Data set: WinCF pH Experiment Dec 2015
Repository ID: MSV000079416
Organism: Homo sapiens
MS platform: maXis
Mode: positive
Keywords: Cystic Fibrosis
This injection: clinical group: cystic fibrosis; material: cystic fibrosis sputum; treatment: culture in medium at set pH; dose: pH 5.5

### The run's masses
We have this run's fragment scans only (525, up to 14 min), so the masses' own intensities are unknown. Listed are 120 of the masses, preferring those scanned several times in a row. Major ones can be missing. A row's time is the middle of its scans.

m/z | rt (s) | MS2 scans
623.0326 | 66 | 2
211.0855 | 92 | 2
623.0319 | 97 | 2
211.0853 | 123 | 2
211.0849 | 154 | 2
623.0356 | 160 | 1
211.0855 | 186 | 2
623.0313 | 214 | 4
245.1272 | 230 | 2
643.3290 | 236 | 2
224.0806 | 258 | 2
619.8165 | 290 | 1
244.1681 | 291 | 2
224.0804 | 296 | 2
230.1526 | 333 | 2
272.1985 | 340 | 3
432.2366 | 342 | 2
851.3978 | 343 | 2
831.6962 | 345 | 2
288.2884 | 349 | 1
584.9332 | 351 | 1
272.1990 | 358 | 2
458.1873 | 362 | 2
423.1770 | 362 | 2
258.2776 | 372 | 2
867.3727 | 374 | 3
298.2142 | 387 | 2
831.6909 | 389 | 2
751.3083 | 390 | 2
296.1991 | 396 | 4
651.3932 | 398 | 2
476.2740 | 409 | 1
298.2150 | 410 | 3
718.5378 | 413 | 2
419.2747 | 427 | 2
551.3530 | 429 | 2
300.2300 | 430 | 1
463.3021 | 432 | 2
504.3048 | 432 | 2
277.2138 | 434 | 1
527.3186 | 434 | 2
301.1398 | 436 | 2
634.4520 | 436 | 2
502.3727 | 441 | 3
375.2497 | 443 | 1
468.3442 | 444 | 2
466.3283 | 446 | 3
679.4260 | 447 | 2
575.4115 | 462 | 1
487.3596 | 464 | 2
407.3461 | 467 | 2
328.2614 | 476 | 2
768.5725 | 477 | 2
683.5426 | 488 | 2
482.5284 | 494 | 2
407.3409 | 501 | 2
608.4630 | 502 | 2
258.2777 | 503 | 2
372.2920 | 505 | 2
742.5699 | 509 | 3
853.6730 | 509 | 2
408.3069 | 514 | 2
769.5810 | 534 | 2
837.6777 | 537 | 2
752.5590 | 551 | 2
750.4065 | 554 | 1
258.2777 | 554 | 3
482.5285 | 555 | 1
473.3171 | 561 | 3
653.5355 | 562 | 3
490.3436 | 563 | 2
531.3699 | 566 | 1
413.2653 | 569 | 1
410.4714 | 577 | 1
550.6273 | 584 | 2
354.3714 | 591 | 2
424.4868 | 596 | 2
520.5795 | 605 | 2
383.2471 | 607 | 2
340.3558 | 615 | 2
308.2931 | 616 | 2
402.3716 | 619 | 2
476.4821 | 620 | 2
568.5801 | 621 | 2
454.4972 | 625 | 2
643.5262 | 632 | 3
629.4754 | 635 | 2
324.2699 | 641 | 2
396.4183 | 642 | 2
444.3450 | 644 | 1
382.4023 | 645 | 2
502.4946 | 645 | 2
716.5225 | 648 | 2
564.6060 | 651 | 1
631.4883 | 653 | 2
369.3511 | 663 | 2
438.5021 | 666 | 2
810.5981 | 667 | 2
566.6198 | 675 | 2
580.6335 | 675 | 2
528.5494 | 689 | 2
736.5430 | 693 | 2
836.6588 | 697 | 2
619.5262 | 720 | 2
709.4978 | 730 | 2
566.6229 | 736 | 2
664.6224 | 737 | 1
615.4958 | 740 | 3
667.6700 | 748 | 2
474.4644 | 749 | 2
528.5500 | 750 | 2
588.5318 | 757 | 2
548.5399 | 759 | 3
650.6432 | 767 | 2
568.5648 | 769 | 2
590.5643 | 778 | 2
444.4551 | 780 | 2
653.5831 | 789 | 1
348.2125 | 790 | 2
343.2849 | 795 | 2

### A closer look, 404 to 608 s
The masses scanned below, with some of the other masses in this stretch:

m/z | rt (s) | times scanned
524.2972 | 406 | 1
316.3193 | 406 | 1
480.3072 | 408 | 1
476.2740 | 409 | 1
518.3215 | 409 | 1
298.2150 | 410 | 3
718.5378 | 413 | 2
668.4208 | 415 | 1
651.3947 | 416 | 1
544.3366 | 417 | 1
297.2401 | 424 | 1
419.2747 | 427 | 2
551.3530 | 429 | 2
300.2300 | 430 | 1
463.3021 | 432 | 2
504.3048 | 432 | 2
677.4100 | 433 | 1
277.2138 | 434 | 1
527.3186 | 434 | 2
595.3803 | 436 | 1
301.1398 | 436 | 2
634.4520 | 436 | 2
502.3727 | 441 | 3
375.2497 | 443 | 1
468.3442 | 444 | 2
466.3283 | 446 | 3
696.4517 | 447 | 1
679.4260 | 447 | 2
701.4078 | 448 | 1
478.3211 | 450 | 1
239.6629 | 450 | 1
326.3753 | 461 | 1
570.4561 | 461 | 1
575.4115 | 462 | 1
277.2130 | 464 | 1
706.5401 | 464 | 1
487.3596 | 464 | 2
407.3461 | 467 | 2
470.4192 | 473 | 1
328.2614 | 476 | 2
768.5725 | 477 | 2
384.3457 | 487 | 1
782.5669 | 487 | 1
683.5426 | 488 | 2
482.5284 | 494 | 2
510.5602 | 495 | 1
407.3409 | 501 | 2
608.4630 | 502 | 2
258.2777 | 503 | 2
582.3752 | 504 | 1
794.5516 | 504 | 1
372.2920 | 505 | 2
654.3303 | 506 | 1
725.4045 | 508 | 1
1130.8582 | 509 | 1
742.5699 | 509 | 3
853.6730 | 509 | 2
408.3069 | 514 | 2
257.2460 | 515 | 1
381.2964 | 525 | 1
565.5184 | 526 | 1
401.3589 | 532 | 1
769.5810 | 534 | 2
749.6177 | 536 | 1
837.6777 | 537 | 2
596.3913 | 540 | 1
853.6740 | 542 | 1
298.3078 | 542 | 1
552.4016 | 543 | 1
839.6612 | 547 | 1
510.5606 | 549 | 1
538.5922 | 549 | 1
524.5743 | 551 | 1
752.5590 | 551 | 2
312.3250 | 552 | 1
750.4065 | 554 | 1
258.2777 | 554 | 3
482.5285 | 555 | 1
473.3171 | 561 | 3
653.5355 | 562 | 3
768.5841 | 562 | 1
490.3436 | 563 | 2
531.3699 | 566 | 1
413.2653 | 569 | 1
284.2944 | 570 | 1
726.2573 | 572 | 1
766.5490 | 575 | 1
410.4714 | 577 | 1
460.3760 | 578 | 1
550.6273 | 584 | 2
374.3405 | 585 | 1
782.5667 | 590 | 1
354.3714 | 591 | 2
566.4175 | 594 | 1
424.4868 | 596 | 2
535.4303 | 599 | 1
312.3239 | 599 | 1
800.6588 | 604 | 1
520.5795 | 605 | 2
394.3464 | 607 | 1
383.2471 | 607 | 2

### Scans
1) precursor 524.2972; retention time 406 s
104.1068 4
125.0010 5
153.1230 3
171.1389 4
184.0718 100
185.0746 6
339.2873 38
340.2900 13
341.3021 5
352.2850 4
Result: Lipid LPS 18:1 (C24H46NO9P, [M+H]+); chains and positions are not fixed. Estimated probability 0.93.
Fragment ions:
184.0718 C5H15NO4P+
339.2873 C21H39O3+
341.3021 C21H41O3+
352.2850 C21H38NO3+

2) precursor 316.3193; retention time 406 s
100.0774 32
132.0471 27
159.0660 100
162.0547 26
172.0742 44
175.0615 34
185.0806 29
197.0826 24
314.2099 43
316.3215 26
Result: Ion formula probably C19H42NO2+. Much of the strong signal is not assigned to this ion.

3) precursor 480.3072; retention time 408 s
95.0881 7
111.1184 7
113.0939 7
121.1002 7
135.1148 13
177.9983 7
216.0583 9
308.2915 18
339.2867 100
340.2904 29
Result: [M+H]+ of LPE 18:1, C23H46NO7P (rule-based lipid annotation). The chain is known only by its carbons and double bonds.
Fragment ions:
121.1002 C9H13+
308.2915 C20H38NO+
339.2867 C21H39O3+

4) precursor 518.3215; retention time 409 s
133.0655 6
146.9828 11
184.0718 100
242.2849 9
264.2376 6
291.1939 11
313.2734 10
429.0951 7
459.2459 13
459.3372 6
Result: Likely the lipid LPC 18:3 (C26H48NO7P, [M+H]+). Estimated probability 0.76.
Fragment ions:
146.9828 C4H4O4P+
184.0718 C5H15NO4P+
242.2849 C16H36N+
291.1939 C18H27O3+
313.2734 C19H37O3+
459.2459 C23H40O7P+ (loss of C3H9N)

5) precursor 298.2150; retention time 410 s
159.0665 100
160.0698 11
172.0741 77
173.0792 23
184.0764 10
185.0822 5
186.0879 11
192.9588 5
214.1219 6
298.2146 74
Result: [M+H]+ of C20H27NO; a weak lead is CCCCCCCCC=CCc1cc(=O)c2ccccc2[nH]1 or something close to it. Estimated probability 0.51.
Fragment ions:
159.0665 C10H9NO+•
172.0741 C11H10NO+
214.1219 C14H16NO+ (loss of C6H12)
298.2146 precursor

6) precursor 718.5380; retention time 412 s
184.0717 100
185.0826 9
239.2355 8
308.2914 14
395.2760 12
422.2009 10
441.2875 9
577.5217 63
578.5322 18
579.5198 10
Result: Ion formula probably C39H77NO8P+. Estimated probability 0.75. Likely class: Glycerophospholipids.
Fragment ions:
184.0717 C5H15NO4P+
239.2355 C16H31O+
308.2914 C20H38NO+
395.2760 C23H39O5+

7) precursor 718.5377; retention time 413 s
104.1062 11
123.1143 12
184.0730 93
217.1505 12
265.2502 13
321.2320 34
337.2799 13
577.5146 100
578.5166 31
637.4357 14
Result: Ion formula probably C39H77NO8P+. Estimated probability 0.83. Likely class: Glycerophospholipids.
Fragment ions:
104.1062 C5H14NO+
184.0730 C5H15NO4P+
265.2502 C18H33O+
577.5146 C37H69O4+

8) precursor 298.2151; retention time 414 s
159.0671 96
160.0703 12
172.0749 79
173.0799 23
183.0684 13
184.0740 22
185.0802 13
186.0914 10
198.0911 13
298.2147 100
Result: [M+H]+ of C20H27NO; a weak lead is CCCCCCCCC=CCc1cc(=O)c2ccccc2[nH]1 or something close to it. Estimated probability 0.50. Likely class: Quinolines and derivatives.
Fragment ions:
159.0671 C10H9NO+•
172.0749 C11H10NO+
186.0914 C12H12NO+
198.0911 C13H12NO+
298.2147 precursor

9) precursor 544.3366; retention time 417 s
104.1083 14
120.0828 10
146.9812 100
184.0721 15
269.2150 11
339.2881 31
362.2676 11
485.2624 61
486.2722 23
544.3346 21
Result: Ion formula probably C28H51NO7P+. Estimated probability 0.86. Likely class: Glycerophospholipids.
Fragment ions:
184.0721 C5H15NO4P+
339.2881 C21H39O3+
362.2676 C22H36NO3+
485.2624 C25H42O7P+ (loss of C3H9N)
486.2722 C25H43O7P+•
544.3346 precursor

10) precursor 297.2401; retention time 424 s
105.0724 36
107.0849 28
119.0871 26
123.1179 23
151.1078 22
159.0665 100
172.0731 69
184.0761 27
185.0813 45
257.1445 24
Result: Ion formula probably C18H33O3+. Much of the strong signal is not assigned to this ion.

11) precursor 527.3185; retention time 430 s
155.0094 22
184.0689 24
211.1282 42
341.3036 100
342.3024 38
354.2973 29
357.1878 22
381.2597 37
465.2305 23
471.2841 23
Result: The ion is C26H48NaO9+. A better scan would help confirm this.

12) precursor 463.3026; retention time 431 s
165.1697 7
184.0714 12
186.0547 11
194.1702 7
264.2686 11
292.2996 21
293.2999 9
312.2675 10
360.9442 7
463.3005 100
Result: Unknown.

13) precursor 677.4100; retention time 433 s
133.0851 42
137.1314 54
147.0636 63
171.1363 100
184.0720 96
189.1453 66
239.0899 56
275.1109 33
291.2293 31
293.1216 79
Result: Low-mass fragments fit 137.1314 C10H17+.

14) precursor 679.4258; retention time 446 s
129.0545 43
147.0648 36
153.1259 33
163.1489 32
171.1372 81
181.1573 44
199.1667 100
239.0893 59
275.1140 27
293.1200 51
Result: The ion is C34H63O13+. Estimated probability 0.99.
Fragment ions:
129.0545 C6H9O3+
147.0648 C6H11O4+
153.1259 C10H17O+
171.1372 C10H19O2+
181.1573 C12H21O+
239.0893 C12H15O5+
293.1200 C12H21O8+

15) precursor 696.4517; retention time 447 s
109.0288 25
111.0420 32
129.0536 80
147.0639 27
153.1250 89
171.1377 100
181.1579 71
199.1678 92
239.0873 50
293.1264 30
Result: The ion is C34H66NO13+. Estimated probability 1.00.
Fragment ions:
109.0288 C6H5O2+
129.0536 C6H9O3+
147.0639 C6H11O4+
171.1377 C10H19O2+
181.1579 C12H21O+
199.1678 C12H23O2+
293.1264 C15H19NO5+•

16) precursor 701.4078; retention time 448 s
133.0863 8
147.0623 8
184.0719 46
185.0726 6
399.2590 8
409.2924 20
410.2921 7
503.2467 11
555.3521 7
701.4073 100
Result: Neutral losses: C6H10O4 to 555.3521. Low-mass fragments fit 133.0863 C6H13O3+.

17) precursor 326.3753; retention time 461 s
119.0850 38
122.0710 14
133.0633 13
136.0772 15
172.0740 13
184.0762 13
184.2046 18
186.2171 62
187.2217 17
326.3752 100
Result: Ion formula probably C22H48N+. Much of the strong signal is not assigned to this ion.

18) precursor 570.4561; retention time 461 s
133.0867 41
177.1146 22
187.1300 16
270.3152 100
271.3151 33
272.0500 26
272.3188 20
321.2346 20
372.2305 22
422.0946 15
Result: Not annotated.

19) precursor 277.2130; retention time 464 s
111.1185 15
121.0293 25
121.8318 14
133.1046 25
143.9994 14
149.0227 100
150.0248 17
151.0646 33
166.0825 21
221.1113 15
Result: Unassigned.

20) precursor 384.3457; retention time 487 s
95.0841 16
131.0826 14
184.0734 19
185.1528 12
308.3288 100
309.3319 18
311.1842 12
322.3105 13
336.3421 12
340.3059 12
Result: Ion formula probably C23H46NO3+. Estimated probability 0.61.
Fragment ions:
95.0841 C7H11+
185.1528 C11H21O2+
308.3288 C21H42N+ (loss of C2H4O3)
322.3105 C21H40NO+ (loss of C2H6O2)

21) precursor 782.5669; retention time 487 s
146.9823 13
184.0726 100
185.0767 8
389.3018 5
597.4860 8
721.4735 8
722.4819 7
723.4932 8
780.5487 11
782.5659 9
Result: Ion formula probably C44H81NO8P+. Estimated probability 0.70. Likely class: Glycerophospholipids.
Fragment ions:
184.0726 C5H15NO4P+
389.3018 C25H41O3+
723.4932 C41H72O8P+ (loss of C3H9N)
782.5659 precursor

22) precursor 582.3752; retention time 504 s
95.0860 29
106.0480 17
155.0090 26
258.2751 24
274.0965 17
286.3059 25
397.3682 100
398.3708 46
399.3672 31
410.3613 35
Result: Tentatively the lipid PS O-22:0 (C28H56NO9P, [M+H]+). Estimated probability 0.58.
Fragment ions:
95.0860 C7H11+
155.0090 C3H8O5P+
397.3682 C25H49O3+
410.3613 C25H48NO3+

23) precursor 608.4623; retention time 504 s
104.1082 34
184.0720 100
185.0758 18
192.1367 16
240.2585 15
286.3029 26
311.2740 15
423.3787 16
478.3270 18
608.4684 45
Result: C32H67NO7P+; most likely C32H66NO7P as [M+H]+. No structure assigned.

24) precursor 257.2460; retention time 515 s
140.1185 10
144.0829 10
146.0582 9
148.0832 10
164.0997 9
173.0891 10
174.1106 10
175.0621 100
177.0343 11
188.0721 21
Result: Ion formula probably C16H33O2+. Much of the strong signal is not assigned to this ion.

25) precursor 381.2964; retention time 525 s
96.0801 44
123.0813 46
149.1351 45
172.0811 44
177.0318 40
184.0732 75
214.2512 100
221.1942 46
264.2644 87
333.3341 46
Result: Low-mass fragments fit 96.0801 C6H10N+.

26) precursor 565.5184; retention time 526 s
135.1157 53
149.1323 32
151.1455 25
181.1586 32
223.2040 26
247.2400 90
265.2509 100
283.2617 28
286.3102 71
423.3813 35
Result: Ion formula probably C36H69O4+. Estimated probability 0.86.
Fragment ions:
135.1157 C10H15+
149.1323 C11H17+
181.1586 C12H21O+
223.2040 C15H27O+
247.2400 C18H31+
265.2509 C18H33O+
283.2617 C18H35O2+
423.3813 C27H51O3+

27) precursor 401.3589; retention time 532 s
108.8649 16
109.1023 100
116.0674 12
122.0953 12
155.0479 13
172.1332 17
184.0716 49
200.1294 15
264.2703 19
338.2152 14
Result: Low-mass fragments fit 172.1332 C9H18NO2+.

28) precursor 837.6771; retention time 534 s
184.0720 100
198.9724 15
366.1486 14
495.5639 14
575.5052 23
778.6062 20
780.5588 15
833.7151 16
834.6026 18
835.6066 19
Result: Likely the lipid SM 44:4;O2 (C49H93N2O6P, [M+H]+). A better scan would help confirm this. Estimated probability 0.70.
Fragment ions:
184.0720 C5H15NO4P+
778.6062 C46H85NO6P+ (loss of C3H9N)

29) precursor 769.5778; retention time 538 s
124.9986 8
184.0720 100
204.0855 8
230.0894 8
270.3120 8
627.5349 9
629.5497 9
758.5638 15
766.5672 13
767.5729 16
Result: Likely the lipid SM 38:4;O3 (C43H81N2O7P, [M+H]+). Estimated probability 0.75.
Fragment ions:
184.0720 C5H15NO4P+

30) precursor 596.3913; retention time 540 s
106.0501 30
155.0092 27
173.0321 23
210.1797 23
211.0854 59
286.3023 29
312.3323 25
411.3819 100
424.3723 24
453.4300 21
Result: Ion formula probably C29H59NO9P+. A better scan would help confirm this.

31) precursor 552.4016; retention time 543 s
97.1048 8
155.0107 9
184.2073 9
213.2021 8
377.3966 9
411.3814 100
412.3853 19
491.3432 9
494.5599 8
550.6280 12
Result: Ion formula probably C28H59NO7P+. Estimated probability 0.66. Likely class: Glycerophospholipids.
Fragment ions:
155.0107 C3H8O5P+
411.3814 C26H51O3+

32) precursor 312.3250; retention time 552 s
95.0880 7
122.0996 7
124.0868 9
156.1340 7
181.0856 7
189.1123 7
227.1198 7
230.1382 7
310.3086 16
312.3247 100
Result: Ion formula probably C20H42NO+.

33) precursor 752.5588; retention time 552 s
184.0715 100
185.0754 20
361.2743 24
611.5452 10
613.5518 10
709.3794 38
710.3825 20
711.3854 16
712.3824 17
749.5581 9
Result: Ion formula probably C43H79NO7P+. A better scan would help confirm this. Estimated probability 0.72.
Fragment ions:
184.0715 C5H15NO4P+
361.2743 C23H37O3+
613.5518 C41H73O3+

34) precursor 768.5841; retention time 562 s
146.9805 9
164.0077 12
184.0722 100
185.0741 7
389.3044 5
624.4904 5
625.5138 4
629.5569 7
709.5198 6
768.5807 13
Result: Ion formula probably C44H83NO7P+. Estimated probability 0.75.
Fragment ions:
184.0722 C5H15NO4P+
389.3044 C25H41O3+
624.4904 C33H71NO7P+
768.5807 precursor

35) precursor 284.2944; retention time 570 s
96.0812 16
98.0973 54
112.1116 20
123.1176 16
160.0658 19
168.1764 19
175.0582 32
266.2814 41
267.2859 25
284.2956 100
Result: Ion formula probably C18H38NO+.

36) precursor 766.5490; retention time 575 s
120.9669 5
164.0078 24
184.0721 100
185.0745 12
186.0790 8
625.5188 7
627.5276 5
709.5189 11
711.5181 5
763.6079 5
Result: C40H81NO10P+; most likely C40H80NO10P as [M+H]+. No structure assigned. Estimated probability 0.78. Likely class: Glycerophospholipids. A better scan would help confirm this.
Fragment ions:
184.0721 C5H15NO4P+

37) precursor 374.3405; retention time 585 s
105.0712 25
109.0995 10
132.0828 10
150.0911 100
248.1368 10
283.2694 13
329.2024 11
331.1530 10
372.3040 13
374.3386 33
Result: Ion formula probably C25H44NO+. Estimated probability 0.83.
Fragment ions:
150.0911 C9H12NO+
374.3386 precursor

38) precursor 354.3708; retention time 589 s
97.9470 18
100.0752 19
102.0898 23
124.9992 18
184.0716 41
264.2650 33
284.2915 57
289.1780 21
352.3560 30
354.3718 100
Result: Unassigned.

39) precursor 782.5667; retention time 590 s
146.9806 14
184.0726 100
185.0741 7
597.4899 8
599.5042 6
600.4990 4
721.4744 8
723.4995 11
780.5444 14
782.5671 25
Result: Ion formula probably C44H81NO8P+. Estimated probability 0.70. Likely class: Glycerophospholipids.
Fragment ions:
184.0726 C5H15NO4P+
600.4990 C38H66NO4+
782.5671 precursor

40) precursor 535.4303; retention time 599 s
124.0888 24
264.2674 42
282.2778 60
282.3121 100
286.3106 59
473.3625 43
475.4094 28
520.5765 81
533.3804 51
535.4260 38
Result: Neutral losses: C2H4O2 to 475.4094.

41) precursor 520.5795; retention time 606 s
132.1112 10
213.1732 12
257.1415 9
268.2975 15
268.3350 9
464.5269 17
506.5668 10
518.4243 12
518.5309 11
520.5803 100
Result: Ion formula probably C36H74N+.

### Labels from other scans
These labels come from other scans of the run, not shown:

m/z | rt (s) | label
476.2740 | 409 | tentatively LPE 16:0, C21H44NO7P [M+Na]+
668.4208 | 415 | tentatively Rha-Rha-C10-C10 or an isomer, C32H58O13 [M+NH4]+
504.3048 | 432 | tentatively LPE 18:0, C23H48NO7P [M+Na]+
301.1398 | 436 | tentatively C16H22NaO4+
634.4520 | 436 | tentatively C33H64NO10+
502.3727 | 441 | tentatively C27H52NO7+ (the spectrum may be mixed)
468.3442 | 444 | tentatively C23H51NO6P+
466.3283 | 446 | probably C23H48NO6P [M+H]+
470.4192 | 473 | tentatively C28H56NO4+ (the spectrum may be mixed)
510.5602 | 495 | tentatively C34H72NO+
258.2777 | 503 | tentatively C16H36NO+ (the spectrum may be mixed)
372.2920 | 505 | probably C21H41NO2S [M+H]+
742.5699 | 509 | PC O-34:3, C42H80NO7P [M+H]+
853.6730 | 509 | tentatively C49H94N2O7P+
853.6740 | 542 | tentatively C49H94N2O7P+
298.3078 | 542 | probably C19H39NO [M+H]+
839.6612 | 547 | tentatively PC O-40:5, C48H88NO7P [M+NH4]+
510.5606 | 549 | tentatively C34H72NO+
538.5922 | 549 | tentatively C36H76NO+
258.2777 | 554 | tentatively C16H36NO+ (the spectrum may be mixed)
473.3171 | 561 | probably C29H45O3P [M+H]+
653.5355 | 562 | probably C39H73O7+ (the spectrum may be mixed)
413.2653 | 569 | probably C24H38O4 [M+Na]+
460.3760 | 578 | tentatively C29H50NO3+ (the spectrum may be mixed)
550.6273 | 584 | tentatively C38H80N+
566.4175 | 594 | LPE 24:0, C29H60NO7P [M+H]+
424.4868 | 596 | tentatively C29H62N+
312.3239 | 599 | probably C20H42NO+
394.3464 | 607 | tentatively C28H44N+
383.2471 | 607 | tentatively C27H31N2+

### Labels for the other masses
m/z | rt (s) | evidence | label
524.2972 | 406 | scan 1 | LPS 18:1, C24H46NO9P [M+H]+
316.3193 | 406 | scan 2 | tentatively C19H42NO2+ (the spectrum may be mixed)
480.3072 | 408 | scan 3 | LPE 18:1, C23H46NO7P [M+H]+
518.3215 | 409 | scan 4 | likely LPC 18:3, C26H48NO7P [M+H]+
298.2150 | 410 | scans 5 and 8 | tentatively CCCCCCCCC=CCc1cc(=O)c2ccccc2[nH]1 or an isomer, C20H27NO [M+H]+
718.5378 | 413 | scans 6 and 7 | tentatively C39H77NO8P+
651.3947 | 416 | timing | probably [M+H]+ of the molecule that gives 668.4208 (tentatively Rha-Rha-C10-C10 or an isomer)
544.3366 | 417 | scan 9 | tentatively C28H51NO7P+
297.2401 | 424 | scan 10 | tentatively C18H33O3+ (the spectrum may be mixed)
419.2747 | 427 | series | likely a PEG-type polymer or detergent, one of a series 44.026 Da apart in neutral mass
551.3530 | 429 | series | likely a PEG-type polymer or detergent, one of a series 44.026 Da apart in neutral mass
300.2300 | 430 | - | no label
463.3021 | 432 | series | likely a PEG-type polymer or detergent, one of a series 44.026 Da apart in neutral mass
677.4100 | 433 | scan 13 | no label
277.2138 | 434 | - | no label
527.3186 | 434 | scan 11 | probably C26H48NaO9+
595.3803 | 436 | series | likely a PEG-type polymer or detergent, one of a series 44.026 Da apart in neutral mass
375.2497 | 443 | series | likely a PEG-type polymer or detergent, one of a series 44.026 Da apart in neutral mass
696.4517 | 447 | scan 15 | C34H66NO13+
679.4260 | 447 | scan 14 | C34H63O13+
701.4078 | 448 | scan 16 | no label
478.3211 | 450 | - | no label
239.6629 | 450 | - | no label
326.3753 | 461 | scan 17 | tentatively C22H48N+ (the spectrum may be mixed)
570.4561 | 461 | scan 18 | no label
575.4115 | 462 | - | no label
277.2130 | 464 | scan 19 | no label
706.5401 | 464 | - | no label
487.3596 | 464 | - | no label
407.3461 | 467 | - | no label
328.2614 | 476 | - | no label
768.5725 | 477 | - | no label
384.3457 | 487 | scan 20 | tentatively C23H46NO3+
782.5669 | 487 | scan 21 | tentatively C44H81NO8P+
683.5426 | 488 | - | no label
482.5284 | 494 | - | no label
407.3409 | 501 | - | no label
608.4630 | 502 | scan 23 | probably C32H66NO7P [M+H]+
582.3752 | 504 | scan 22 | tentatively PS O-22:0, C28H56NO9P [M+H]+
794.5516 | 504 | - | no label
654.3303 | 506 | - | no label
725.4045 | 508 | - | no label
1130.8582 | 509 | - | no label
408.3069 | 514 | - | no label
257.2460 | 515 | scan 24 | tentatively C16H33O2+ (the spectrum may be mixed)
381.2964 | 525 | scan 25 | no label
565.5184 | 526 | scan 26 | tentatively C36H69O4+
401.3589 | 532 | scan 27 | no label
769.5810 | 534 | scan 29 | likely SM 38:4;O3, C43H81N2O7P [M+H]+
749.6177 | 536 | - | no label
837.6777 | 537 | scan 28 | likely SM 44:4;O2, C49H93N2O6P [M+H]+
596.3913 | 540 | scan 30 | tentatively C29H59NO9P+
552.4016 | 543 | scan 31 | tentatively C28H59NO7P+
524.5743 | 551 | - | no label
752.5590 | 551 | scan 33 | tentatively C43H79NO7P+
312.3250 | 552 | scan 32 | tentatively C20H42NO+
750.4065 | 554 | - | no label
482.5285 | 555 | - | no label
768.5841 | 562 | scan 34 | tentatively C44H83NO7P+
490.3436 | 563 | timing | probably [M+NH4]+ of the molecule that gives 473.3171 (C29H45O3P)
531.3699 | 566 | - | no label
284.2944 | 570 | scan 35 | tentatively C18H38NO+
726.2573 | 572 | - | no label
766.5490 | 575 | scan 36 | probably C40H80NO10P [M+H]+
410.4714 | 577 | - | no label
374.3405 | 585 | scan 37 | tentatively C25H44NO+
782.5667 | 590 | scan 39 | tentatively C44H81NO8P+
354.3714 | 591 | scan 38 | no label
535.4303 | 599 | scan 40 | no label
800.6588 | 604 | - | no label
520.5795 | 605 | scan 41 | tentatively C36H74N+

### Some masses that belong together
- At 415 s, 2 masses probably come from one molecule, tentatively Rha-Rha-C10-C10 or an isomer (C32H58O13): 668.4208 [M+NH4]+ and 651.3947 [M+H]+.
- At 561 s, 2 masses probably come from one molecule, C29H45O3P: 473.3171 [M+H]+ and 490.3436 [M+NH4]+.